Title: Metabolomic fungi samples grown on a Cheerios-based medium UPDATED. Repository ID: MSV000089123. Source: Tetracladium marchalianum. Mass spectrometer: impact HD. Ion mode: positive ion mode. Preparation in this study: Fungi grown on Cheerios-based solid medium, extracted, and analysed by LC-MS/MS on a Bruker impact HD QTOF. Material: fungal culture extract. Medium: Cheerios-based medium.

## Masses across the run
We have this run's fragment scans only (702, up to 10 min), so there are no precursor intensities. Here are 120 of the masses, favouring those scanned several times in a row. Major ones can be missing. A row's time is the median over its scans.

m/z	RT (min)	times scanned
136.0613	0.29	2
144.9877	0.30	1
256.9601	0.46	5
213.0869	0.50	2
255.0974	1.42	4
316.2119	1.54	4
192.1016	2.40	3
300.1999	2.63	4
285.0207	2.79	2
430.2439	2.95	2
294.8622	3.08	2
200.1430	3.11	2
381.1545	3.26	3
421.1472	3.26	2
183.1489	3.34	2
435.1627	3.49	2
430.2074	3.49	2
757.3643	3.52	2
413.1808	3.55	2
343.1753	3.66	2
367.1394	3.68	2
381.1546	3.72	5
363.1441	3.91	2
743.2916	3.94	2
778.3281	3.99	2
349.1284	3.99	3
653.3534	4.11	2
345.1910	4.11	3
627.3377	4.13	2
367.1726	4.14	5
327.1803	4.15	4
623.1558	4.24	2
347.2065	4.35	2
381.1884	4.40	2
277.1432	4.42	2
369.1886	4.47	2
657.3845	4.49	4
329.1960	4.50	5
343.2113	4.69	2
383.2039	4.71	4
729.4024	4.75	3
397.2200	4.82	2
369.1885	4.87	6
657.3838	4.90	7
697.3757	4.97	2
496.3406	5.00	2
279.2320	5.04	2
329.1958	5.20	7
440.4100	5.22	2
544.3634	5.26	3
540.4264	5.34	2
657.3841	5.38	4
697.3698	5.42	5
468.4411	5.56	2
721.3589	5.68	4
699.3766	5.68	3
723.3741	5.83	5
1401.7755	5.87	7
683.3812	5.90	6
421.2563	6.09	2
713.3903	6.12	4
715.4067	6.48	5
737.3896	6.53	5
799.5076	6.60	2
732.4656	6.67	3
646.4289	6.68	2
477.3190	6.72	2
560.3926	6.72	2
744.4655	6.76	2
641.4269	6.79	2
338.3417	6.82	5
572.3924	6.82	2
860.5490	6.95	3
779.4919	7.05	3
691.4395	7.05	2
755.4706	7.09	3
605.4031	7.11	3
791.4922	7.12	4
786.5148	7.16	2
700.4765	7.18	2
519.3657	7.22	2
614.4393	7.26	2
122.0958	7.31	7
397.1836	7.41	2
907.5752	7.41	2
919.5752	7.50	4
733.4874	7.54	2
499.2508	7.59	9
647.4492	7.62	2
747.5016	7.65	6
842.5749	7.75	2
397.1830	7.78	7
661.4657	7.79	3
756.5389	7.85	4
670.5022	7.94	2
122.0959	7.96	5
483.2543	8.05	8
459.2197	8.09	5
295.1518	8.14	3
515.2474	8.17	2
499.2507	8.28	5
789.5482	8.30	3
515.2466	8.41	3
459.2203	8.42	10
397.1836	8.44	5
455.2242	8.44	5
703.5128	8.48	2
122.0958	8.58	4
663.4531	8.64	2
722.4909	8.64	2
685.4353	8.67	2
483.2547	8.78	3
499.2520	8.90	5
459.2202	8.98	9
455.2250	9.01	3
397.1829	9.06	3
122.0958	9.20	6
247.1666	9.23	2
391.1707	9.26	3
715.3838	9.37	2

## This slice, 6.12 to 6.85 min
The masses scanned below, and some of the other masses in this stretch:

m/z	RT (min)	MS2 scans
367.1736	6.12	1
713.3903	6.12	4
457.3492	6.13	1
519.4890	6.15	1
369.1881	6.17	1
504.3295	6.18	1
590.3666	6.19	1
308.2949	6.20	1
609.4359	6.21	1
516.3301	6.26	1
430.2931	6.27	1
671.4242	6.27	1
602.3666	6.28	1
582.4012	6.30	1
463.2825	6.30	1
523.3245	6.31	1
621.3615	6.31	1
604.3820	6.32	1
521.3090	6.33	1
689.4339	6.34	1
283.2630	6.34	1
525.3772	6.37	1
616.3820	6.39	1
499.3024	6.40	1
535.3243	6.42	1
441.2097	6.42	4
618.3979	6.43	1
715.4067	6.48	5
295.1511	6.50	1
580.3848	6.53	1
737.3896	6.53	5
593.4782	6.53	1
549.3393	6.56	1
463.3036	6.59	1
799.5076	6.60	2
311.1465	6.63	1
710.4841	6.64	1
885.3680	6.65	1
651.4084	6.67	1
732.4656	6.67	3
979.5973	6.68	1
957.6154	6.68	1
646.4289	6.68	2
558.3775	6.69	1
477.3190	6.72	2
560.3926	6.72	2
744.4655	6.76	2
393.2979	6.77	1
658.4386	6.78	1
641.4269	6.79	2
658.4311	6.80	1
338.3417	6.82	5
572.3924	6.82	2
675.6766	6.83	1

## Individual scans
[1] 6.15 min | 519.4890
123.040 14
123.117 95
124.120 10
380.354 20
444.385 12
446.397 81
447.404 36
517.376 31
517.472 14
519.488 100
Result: Ion C33H63N2O2+, likely [M+H]+ of C33H62N2O2; structure open. A better scan would help confirm this. (p = 0.74).
Peak assignments: 519.488: C33H63N2O2+ (precursor); 447.404: C29H53NO2+•; 446.397: C29H52NO2+ (loss of C4H11N); 123.117: C9H15+
Candidates for C33H62N2O2 [M+H]+, with the chance of each: 0.13 CCCCCCCCCCCCCCCCCCCCC1CC(=O)N(C2CC(C)(C)NC(C)(C)C2)C1=O (in silico); 0.87 other

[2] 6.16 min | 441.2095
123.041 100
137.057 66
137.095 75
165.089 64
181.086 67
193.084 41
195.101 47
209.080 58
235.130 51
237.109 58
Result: Ion C20H34NaO9+, likely [M+Na]+ of C20H34O9; structure open. A better scan would help confirm this. (p = 0.77).
Peak assignments: 237.109: C11H18NaO4+; 235.130: C12H20NaO3+; 209.080: C11H13O4+; 195.101: C11H15O3+; 193.084: C9H14NaO3+; 181.086: C10H13O3+; 165.089: C8H14NaO2+; 137.095: C9H13O+

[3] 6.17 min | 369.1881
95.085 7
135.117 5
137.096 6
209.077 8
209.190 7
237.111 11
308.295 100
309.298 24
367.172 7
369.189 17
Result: By mass alone: 137.096 C9H13O+, 135.117 C10H15+, 95.085 C7H11+.

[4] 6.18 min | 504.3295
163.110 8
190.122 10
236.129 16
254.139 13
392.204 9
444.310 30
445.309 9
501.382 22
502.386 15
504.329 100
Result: Tentative composition C27H47NNaO6+. (p = 0.54).
Peak assignments: 504.329: C27H47NNaO6+ (precursor); 444.310: C27H42NO4+; 392.204: C19H31NNaO6+ (loss of C8H16); 254.139: C13H20NO4+; 190.122: C12H16NO+

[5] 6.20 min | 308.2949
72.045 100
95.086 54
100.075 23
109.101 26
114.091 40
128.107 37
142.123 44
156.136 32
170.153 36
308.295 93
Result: Tentatively the lipid FA 18:2 amide of dimethylamine (C20H37NO, [M+H]+). (p = 0.58).
Peak assignments: 308.295: C20H38NO+ (precursor); 170.153: C10H20NO+ (loss of C10H18); 142.123: C8H16NO+ (loss of C12H22); 128.107: C7H14NO+ (loss of C13H24); 114.091: C6H12NO+ (loss of C14H26); 109.101: C8H13+ (loss of C12H25NO); 100.075: C5H10NO+; 95.086: C7H11+; 72.045: C3H6NO+

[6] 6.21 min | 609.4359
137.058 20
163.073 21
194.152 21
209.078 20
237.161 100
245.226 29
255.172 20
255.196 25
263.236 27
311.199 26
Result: No confident match or formula.

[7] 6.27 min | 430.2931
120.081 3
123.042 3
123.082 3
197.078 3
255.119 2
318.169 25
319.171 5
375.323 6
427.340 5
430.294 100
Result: Tentative composition C26H40NO4+. A better scan would help confirm this. (p = 0.77).
Peak assignments: 430.294: C26H40NO4+ (precursor); 318.169: C18H24NO4+ (loss of C8H16); 120.081: C8H10N+

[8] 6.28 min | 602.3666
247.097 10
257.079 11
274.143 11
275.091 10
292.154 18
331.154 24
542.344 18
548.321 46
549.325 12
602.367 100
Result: Mass differences fit C2H4O2 to 542.344. Ranked ion formulas (unconfirmed): C32H53NNaO8+, score 0.21.

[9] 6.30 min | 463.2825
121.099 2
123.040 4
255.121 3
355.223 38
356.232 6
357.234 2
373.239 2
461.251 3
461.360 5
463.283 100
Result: Ion C28H40NaO4+, likely [M+Na]+ of C28H40O4; structure open. (p = 0.75). Class: Prenol lipids.
Peak assignments: 463.283: C28H40NaO4+ (precursor); 356.232: C21H33NaO3+•; 355.223: C21H32NaO3+ (loss of C7H8O)
Candidates for C28H40O4 [M+Na]+, with the chance of each: 0.38 Jiangxienone, CC(C)C(C)C=CC(C)C1CCC2C(=CC(=O)OC3(C)CCC=CC3=O)C(=O)CCC21C; 0.05 Oc1cc(O)cc(CCCCCCCC=CCCCCCCCc2cc(O)cc(O)c2)c1; 0.57 other

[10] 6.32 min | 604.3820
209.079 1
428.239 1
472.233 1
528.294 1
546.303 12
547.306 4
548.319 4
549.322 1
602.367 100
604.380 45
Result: Ranked ion formulas (unconfirmed): C32H55NNaO8+, score 0.23.

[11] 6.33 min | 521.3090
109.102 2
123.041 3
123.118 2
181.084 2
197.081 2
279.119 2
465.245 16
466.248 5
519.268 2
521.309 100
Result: Ion C27H46NaO8+, likely [M+Na]+ of C27H46O8; structure open. A better scan would help confirm this. (p = 0.80).
Peak assignments: 521.309: C27H46NaO8+ (precursor); 465.245: C23H38NaO8+ (loss of C4H8); 279.119: C13H20NaO5+; 197.081: C10H13O4+; 181.084: C8H14NaO3+

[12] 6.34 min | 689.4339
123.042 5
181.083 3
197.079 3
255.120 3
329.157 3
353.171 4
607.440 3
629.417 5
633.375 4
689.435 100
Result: Ranked ion formulas (unconfirmed): C34H67NaO10P+, score 0.26.

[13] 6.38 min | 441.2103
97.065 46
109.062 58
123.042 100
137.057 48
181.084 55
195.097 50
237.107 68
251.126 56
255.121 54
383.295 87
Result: Ion C20H34NaO9+, likely [M+Na]+ of C20H34O9; structure open. A better scan would help confirm this. (p = 0.81).
Peak assignments: 255.121: C11H20NaO5+ (loss of C9H14O4); 181.084: C10H13O3+; 109.062: C5H10NaO+; 97.065: C6H9O+

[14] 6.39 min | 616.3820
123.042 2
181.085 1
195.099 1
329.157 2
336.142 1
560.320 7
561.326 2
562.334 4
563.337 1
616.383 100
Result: Mass differences fit C4H8 to 560.320.

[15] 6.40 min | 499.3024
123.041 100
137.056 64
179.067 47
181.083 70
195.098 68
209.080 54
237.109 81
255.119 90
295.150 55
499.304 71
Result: Tentative composition C28H44NaO6+. A better scan would help confirm this. (p = 0.71).
Peak assignments: 499.304: C28H44NaO6+ (precursor); 295.150: C14H24NaO5+; 255.119: C11H20NaO5+; 237.109: C11H18NaO4+; 209.080: C11H13O4+; 181.083: C8H14NaO3+; 179.067: C8H12NaO3+

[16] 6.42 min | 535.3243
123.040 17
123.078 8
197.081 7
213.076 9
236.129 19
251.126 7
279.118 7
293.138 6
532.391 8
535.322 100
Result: Tentative composition C28H48NaO8+. This ion alone may not settle the call.

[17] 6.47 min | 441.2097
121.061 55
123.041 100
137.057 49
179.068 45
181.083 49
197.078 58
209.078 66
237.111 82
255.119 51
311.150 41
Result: Ion C20H34NaO9+, likely [M+Na]+ of C20H34O9; structure open. A better scan would help confirm this. (p = 0.81).
Peak assignments: 255.119: C11H20NaO5+ (loss of C9H14O4); 237.111: C13H17O4+; 209.078: C9H14NaO4+; 197.078: C8H14NaO4+; 181.083: C8H14NaO3+; 179.068: C8H12NaO3+; 121.061: C6H10NaO+

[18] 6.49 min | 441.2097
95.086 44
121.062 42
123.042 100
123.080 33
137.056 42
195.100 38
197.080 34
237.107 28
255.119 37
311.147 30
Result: Ion C20H34NaO9+, likely [M+Na]+ of C20H34O9; structure open. (p = 0.75).
Peak assignments: 255.119: C11H20NaO5+ (loss of C9H14O4); 197.080: C10H13O4+; 195.100: C9H16NaO3+; 123.080: C8H11O+; 121.062: C6H10NaO+

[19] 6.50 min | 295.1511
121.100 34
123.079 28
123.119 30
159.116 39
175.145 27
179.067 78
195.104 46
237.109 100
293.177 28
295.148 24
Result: By mass alone: 159.116 C12H15+, 121.100 C9H13+.

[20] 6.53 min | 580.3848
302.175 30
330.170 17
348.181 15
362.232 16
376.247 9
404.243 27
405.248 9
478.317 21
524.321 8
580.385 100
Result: Mass differences fit C4H8 to 524.321.

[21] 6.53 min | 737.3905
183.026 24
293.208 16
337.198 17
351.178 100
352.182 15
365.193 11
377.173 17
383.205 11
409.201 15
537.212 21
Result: Ranked ion formulas (unconfirmed): C43H53N4O7+, score 0.12.

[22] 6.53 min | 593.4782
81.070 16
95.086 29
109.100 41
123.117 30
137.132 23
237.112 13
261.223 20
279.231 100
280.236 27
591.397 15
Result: Tentative composition C36H65O6+. (p = 0.76).
Peak assignments: 279.231: C18H31O2+; 237.112: C13H17O4+; 137.132: C10H17+; 123.117: C9H15+; 109.100: C8H13+; 95.086: C7H11+; 81.070: C6H9+

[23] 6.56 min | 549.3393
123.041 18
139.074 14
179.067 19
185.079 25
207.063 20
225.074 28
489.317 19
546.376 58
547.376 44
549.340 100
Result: Mass differences fit C2H4O2 to 489.317.

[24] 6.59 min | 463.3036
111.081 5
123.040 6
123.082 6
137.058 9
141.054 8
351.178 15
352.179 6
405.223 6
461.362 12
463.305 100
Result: Tentative composition C25H44NaO6+. The call may need more than this one scan. (p = 0.70).
Peak assignments: 463.305: C25H44NaO6+ (precursor); 405.223: C21H34NaO6+ (loss of C4H10); 351.178: C17H28NaO6+ (loss of C8H16); 141.054: C7H9O3+; 111.081: C7H11O+
Candidates for C25H44O6 [M+Na]+, with the chance of each: 0.18 CCCCCCC(C)(C)c1ccc(OCCOCCOCCOCCOCCO)cc1; 0.82 other

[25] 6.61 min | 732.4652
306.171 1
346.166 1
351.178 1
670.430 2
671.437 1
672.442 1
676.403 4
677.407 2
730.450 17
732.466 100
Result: Mass differences fit C4H8 to 676.403. Ranked ion formulas (unconfirmed): C39H67NNaO10+, score 0.14.

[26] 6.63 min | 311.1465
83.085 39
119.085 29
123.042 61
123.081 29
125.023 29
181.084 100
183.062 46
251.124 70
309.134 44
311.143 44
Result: Tentative composition C14H24NaO6+. A better scan would help confirm this. (p = 0.70).
Peak assignments: 311.143: C14H24NaO6+ (precursor); 251.124: C12H20NaO4+ (loss of C2H4O2); 183.062: C7H12NaO4+ (loss of C7H12O2); 125.023: C6H5O3+; 123.081: C8H11O+ (loss of C6H13NaO5); 119.085: C9H11+; 83.085: C6H11+

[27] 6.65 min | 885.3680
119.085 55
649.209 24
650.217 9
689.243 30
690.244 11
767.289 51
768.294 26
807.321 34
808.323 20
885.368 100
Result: Tentatively CC(C)(c1ccccc1)c1ccc(OP2(=O)OCC3(CO2)COP(=O)(Oc2ccc(C(C)(C)c4ccccc4)cc2C(C)(C)c2ccccc2)OC3)c(C(C)(C)c2ccccc2)c1 (C53H58O8P2, [M+H]+). (p = 0.55).
Peak assignments: 885.368: C53H59O8P2+ (precursor); 808.323: C47H54O8P2+•; 807.321: C47H53O8P2+ (loss of C6H6); 119.085: C9H11+
Candidates for C53H58O8P2 [M+H]+, with the chance of each: 0.55 CC(C)(c1ccccc1)c1ccc(OP2(=O)OCC3(CO2)COP(=O)(Oc2ccc(C(C)(C)c4ccccc4)cc2C(C)(C)c2ccccc2)OC3)c(C(C)(C)c2ccccc2)c1; 0.45 other

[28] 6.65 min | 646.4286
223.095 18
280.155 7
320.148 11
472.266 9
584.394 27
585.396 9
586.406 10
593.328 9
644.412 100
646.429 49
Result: Ranked ion formulas (unconfirmed): C35H61NNaO8+, score 0.12.

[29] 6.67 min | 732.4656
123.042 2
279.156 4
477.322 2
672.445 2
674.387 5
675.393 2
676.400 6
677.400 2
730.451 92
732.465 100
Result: Ranked ion formulas (unconfirmed): C39H67NNaO10+, score 0.17.

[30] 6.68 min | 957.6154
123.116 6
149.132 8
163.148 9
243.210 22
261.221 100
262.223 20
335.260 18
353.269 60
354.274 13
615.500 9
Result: By mass alone: 163.148 C12H19+, 149.132 C11H17+, 123.116 C9H15+.

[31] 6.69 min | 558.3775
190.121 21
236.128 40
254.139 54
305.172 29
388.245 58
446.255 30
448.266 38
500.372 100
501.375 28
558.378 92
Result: No annotation.

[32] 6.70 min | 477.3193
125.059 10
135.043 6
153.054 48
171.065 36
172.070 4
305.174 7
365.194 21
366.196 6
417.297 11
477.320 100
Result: Ion C26H46NaO6+, likely [M+Na]+ of C26H46O6; structure open. (p = 0.89).
Peak assignments: 477.320: C26H46NaO6+ (precursor); 417.297: C24H42NaO4+ (loss of C2H4O2); 365.194: C18H30NaO6+ (loss of C8H16); 171.065: C8H11O4+; 153.054: C8H9O3+; 135.043: C8H7O2+; 125.059: C7H9O2+
Candidates for C26H46O6 [M+Na]+, with the chance of each: 0.06 CCCCC(CC)COC(=O)C1CCC(OC(C)=O)CC1C(=O)OCC(CC)CCCC (in silico); 0.04 CCCCC(CC)COC(=O)C1CC(OC(C)=O)CC(C(=O)OCC(CC)CCCC)C1 (in silico); 0.90 other

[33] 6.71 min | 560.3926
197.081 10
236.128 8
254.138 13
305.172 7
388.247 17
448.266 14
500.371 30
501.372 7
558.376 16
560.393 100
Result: Ion C31H55NNaO6+, likely [M+Na]+ of C31H55NO6; structure open. (p = 0.83).
Peak assignments: 560.393: C31H55NNaO6+ (precursor); 448.266: C23H39NNaO6+ (loss of C8H16); 388.247: C21H35NNaO4+ (loss of C10H20O2); 305.172: C16H26NaO4+; 254.138: C13H20NO4+; 236.128: C13H18NO3+; 197.081: C10H13O4+

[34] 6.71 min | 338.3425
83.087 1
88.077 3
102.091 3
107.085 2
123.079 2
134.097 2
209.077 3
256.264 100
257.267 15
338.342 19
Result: Likely N-cyclohexylhexadecanamide, CCCCCCCCCCCCCCCC(=O)NC1CCCCC1 or a close isomer (C22H43NO, [M+H]+). (p = 0.75). Class: Fatty Acyls.
Peak assignments: 338.342: C22H44NO+ (precursor); 256.264: C16H34NO+ (loss of C6H10)

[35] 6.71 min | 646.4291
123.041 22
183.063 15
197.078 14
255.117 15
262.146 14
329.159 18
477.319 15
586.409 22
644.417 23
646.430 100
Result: No confident match or formula.

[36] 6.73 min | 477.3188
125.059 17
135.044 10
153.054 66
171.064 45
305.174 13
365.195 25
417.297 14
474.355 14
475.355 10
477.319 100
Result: Ion C26H46NaO6+, likely [M+Na]+ of C26H46O6; structure open. (p = 0.89).
Peak assignments: 477.319: C26H46NaO6+ (precursor); 417.297: C24H42NaO4+ (loss of C2H4O2); 365.195: C18H30NaO6+ (loss of C8H16); 171.064: C8H11O4+; 153.054: C8H9O3+; 135.044: C8H7O2+; 125.059: C7H9O2+
Candidates for C26H46O6 [M+Na]+, with the chance of each: 0.06 CCCCC(CC)COC(=O)C1CCC(OC(C)=O)CC1C(=O)OCC(CC)CCCC (in silico); 0.04 CCCCC(CC)COC(=O)C1CC(OC(C)=O)CC(C(=O)OCC(CC)CCCC)C1 (in silico); 0.90 other

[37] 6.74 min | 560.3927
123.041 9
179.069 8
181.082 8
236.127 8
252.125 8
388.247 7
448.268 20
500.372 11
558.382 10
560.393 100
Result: Tentative composition C31H55NNaO6+. A better scan would help confirm this. (p = 0.72).
Peak assignments: 560.393: C31H55NNaO6+ (precursor); 448.268: C23H39NNaO6+ (loss of C8H16); 388.247: C21H35NNaO4+ (loss of C10H20O2); 236.127: C13H18NO3+; 179.069: C10H11O3+

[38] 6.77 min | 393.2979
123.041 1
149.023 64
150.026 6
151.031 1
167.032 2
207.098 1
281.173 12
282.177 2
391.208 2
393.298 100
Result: Ion C22H42NaO4+, likely [M+Na]+ of C22H42O4; structure open.

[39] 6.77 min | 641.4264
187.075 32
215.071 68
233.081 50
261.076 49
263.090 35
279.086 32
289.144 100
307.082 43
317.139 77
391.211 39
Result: Tentative composition C35H61O10+. This ion alone may not settle the call. (p = 0.69).
Peak assignments: 317.139: C18H21O5+; 307.082: C15H15O7+; 289.144: C17H21O4+; 279.086: C14H15O6+; 263.090: C14H15O5+; 261.076: C14H13O5+; 233.081: C13H13O4+; 215.071: C13H11O3+; 187.075: C12H11O2+

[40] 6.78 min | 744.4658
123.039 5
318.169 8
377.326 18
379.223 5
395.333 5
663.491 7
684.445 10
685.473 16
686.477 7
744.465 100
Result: Mass differences fit C2H4O2 to 684.445.

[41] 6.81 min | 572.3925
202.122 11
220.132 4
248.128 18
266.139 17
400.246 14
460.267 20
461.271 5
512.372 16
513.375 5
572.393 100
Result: Mass differences fit C2H4O2 to 512.372.

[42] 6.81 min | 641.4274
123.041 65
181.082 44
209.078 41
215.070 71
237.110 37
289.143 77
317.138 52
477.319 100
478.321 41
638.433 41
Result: Tentative composition C35H61O10+. This ion alone may not settle the call.

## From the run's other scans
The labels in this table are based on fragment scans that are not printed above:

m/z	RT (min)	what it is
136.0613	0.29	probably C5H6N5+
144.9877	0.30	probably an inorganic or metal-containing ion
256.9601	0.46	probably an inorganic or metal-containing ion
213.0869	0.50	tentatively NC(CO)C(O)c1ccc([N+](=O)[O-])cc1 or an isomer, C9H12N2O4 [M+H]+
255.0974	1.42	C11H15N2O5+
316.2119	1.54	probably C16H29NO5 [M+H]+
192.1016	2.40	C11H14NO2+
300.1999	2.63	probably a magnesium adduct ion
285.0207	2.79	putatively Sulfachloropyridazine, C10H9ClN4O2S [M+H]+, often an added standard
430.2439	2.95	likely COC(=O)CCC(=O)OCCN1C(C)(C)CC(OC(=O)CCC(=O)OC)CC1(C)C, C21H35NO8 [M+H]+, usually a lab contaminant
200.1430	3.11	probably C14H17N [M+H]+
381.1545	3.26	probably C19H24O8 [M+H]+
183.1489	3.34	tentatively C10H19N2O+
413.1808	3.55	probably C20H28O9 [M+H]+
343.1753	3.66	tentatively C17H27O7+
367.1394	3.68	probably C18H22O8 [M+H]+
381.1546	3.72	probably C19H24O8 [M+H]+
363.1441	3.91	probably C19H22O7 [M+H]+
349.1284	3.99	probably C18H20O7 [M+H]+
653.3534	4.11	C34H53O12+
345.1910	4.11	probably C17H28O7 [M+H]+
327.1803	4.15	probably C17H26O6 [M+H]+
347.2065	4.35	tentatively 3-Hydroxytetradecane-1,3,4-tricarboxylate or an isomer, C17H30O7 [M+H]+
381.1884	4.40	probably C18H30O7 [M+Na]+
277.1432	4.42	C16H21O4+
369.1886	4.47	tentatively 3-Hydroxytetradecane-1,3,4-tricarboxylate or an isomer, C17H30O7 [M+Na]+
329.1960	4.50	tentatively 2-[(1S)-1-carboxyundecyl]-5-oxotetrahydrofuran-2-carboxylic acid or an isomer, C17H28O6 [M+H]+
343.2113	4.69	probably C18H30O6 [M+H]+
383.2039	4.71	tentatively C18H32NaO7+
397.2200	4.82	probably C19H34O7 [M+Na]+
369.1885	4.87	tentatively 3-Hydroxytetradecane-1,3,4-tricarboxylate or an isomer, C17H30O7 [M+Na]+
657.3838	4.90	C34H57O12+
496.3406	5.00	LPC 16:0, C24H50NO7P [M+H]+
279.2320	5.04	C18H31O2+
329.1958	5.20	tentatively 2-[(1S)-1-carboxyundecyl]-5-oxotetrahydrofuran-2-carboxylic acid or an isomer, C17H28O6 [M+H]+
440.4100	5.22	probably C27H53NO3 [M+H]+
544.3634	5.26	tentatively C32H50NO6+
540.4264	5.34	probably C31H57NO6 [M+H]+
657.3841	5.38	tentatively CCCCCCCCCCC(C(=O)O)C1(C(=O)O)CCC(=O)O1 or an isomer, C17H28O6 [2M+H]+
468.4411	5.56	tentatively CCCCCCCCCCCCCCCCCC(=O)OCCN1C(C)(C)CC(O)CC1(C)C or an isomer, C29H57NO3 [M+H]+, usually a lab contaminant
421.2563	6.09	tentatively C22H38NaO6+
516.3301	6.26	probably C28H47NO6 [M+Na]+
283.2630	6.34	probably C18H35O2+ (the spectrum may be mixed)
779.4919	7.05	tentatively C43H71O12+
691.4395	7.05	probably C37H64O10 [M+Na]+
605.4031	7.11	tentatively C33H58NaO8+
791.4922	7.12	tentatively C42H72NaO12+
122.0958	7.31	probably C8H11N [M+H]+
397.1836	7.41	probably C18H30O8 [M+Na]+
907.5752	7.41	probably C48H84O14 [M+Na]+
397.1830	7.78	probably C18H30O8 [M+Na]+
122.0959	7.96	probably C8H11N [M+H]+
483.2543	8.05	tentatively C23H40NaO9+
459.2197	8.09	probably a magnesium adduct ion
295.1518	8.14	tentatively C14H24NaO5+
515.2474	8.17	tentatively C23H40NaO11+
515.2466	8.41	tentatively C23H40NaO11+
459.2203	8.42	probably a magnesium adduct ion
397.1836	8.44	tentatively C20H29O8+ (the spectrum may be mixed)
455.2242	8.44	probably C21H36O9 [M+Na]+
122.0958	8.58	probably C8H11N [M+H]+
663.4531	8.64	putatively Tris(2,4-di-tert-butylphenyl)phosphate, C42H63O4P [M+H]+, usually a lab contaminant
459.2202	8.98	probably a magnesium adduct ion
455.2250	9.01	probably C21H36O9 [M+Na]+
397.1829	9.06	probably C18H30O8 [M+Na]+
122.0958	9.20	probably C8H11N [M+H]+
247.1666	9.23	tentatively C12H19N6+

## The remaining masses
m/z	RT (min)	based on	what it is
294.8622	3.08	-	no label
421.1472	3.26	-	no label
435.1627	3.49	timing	probably [M+Na]+ of the molecule that gives 413.1808 (C20H28O9)
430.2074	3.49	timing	probably [M+NH4]+ of the molecule that gives 413.1808 (C20H28O9)
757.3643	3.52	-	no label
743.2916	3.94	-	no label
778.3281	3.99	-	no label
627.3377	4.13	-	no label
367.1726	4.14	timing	probably [M+Na]+ of the molecule that gives 345.1910 (C17H28O7)
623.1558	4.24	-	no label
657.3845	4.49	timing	probably [2M+H]+ of the molecule that gives 329.1960 (C17H28O6)
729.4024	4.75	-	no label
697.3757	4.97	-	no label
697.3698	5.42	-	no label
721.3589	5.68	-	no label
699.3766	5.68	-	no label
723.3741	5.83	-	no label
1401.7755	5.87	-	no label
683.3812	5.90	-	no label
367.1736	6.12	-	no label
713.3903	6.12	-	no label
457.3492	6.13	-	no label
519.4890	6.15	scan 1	probably C33H62N2O2 [M+H]+
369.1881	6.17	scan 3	no label
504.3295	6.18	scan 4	tentatively C27H47NNaO6+
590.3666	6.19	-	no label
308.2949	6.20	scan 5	tentatively FA 18:2 amide of dimethylamine, C20H37NO [M+H]+
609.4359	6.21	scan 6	no label
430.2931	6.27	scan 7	tentatively C26H40NO4+
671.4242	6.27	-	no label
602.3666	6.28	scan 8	no label
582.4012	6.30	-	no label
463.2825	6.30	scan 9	probably C28H40O4 [M+Na]+
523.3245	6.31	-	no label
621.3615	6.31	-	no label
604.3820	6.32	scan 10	no label
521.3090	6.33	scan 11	probably C27H46O8 [M+Na]+
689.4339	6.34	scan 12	no label
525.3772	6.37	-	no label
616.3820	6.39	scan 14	no label
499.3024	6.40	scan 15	tentatively C28H44NaO6+
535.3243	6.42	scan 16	tentatively C28H48NaO8+
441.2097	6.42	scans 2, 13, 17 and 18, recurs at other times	probably C20H34O9 [M+Na]+ (perhaps background, or a peak's tail)
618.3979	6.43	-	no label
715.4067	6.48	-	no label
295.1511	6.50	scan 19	no label
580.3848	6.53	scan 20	no label
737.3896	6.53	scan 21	no label
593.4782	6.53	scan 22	tentatively C36H65O6+
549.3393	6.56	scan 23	no label
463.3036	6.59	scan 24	tentatively C25H44NaO6+
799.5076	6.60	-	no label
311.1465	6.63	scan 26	tentatively C14H24NaO6+
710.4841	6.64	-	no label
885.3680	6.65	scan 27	tentatively CC(C)(c1ccccc1)c1ccc(OP2(=O)OCC3(CO2)COP(=O)(Oc2ccc(C(C)(C)c4ccccc4)cc2C(C)(C)c2ccccc2)OC3)c(C(C)(C)c2ccccc2)c1, C53H58O8P2 [M+H]+, usually a lab contaminant
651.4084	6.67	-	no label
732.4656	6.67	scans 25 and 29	no label
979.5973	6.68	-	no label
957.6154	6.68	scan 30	no label
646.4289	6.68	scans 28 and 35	no label
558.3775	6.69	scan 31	no label
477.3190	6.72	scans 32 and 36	probably C26H46O6 [M+Na]+
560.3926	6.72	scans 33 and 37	probably C31H55NO6 [M+Na]+
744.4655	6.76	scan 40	no label
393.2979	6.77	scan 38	probably C22H42O4 [M+Na]+
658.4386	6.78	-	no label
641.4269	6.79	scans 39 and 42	tentatively C35H61O10+
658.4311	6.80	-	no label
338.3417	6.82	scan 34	likely N-cyclohexylhexadecanamide or an isomer, C22H43NO [M+H]+, usually a lab contaminant
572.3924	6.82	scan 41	no label
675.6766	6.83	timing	probably [2M+H]+ of the molecule that gives 338.3417 (likely N-cyclohexylhexadecanamide or an isomer), usually a lab contaminant
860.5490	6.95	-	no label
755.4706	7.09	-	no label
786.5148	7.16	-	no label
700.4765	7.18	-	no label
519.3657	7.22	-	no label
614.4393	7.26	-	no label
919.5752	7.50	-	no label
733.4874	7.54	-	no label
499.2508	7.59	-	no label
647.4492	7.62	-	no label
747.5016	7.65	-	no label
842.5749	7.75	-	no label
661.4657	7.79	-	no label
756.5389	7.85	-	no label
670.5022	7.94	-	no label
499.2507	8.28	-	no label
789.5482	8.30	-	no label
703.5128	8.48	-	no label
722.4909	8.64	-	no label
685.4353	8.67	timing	probably [M+Na]+ of the molecule that gives 663.4531 (putatively Tris(2,4-di-tert-butylphenyl)phosphate), usually a lab contaminant
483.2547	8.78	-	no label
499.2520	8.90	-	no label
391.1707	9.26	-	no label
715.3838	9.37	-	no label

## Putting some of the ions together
- At 3.55 min, 3 masses probably come from one molecule, C20H28O9: 413.1808 [M+H]+, 435.1627 [M+Na]+ and 430.2074 [M+NH4]+.
- At 4.11 min, 2 masses probably come from one molecule, C17H28O7: 345.1910 [M+H]+ and 367.1726 [M+Na]+.
- At 4.50 min, 2 masses probably come from one molecule, tentatively 2-[(1S)-1-carboxyundecyl]-5-oxotetrahydrofuran-2-carboxylic acid or an isomer (C17H28O6): 329.1960 [M+H]+ and 657.3845 [2M+H]+.
- At 6.82 min, 2 masses probably come from one molecule, likely N-cyclohexylhexadecanamide or an isomer (C22H43NO), usually a lab contaminant: 338.3417 [M+H]+ and 675.6766 [2M+H]+.
- At 8.64 min, 2 masses probably come from one molecule, putatively Tris(2,4-di-tert-butylphenyl)phosphate (C42H63O4P), usually a lab contaminant: 663.4531 [M+H]+ and 685.4353 [M+Na]+.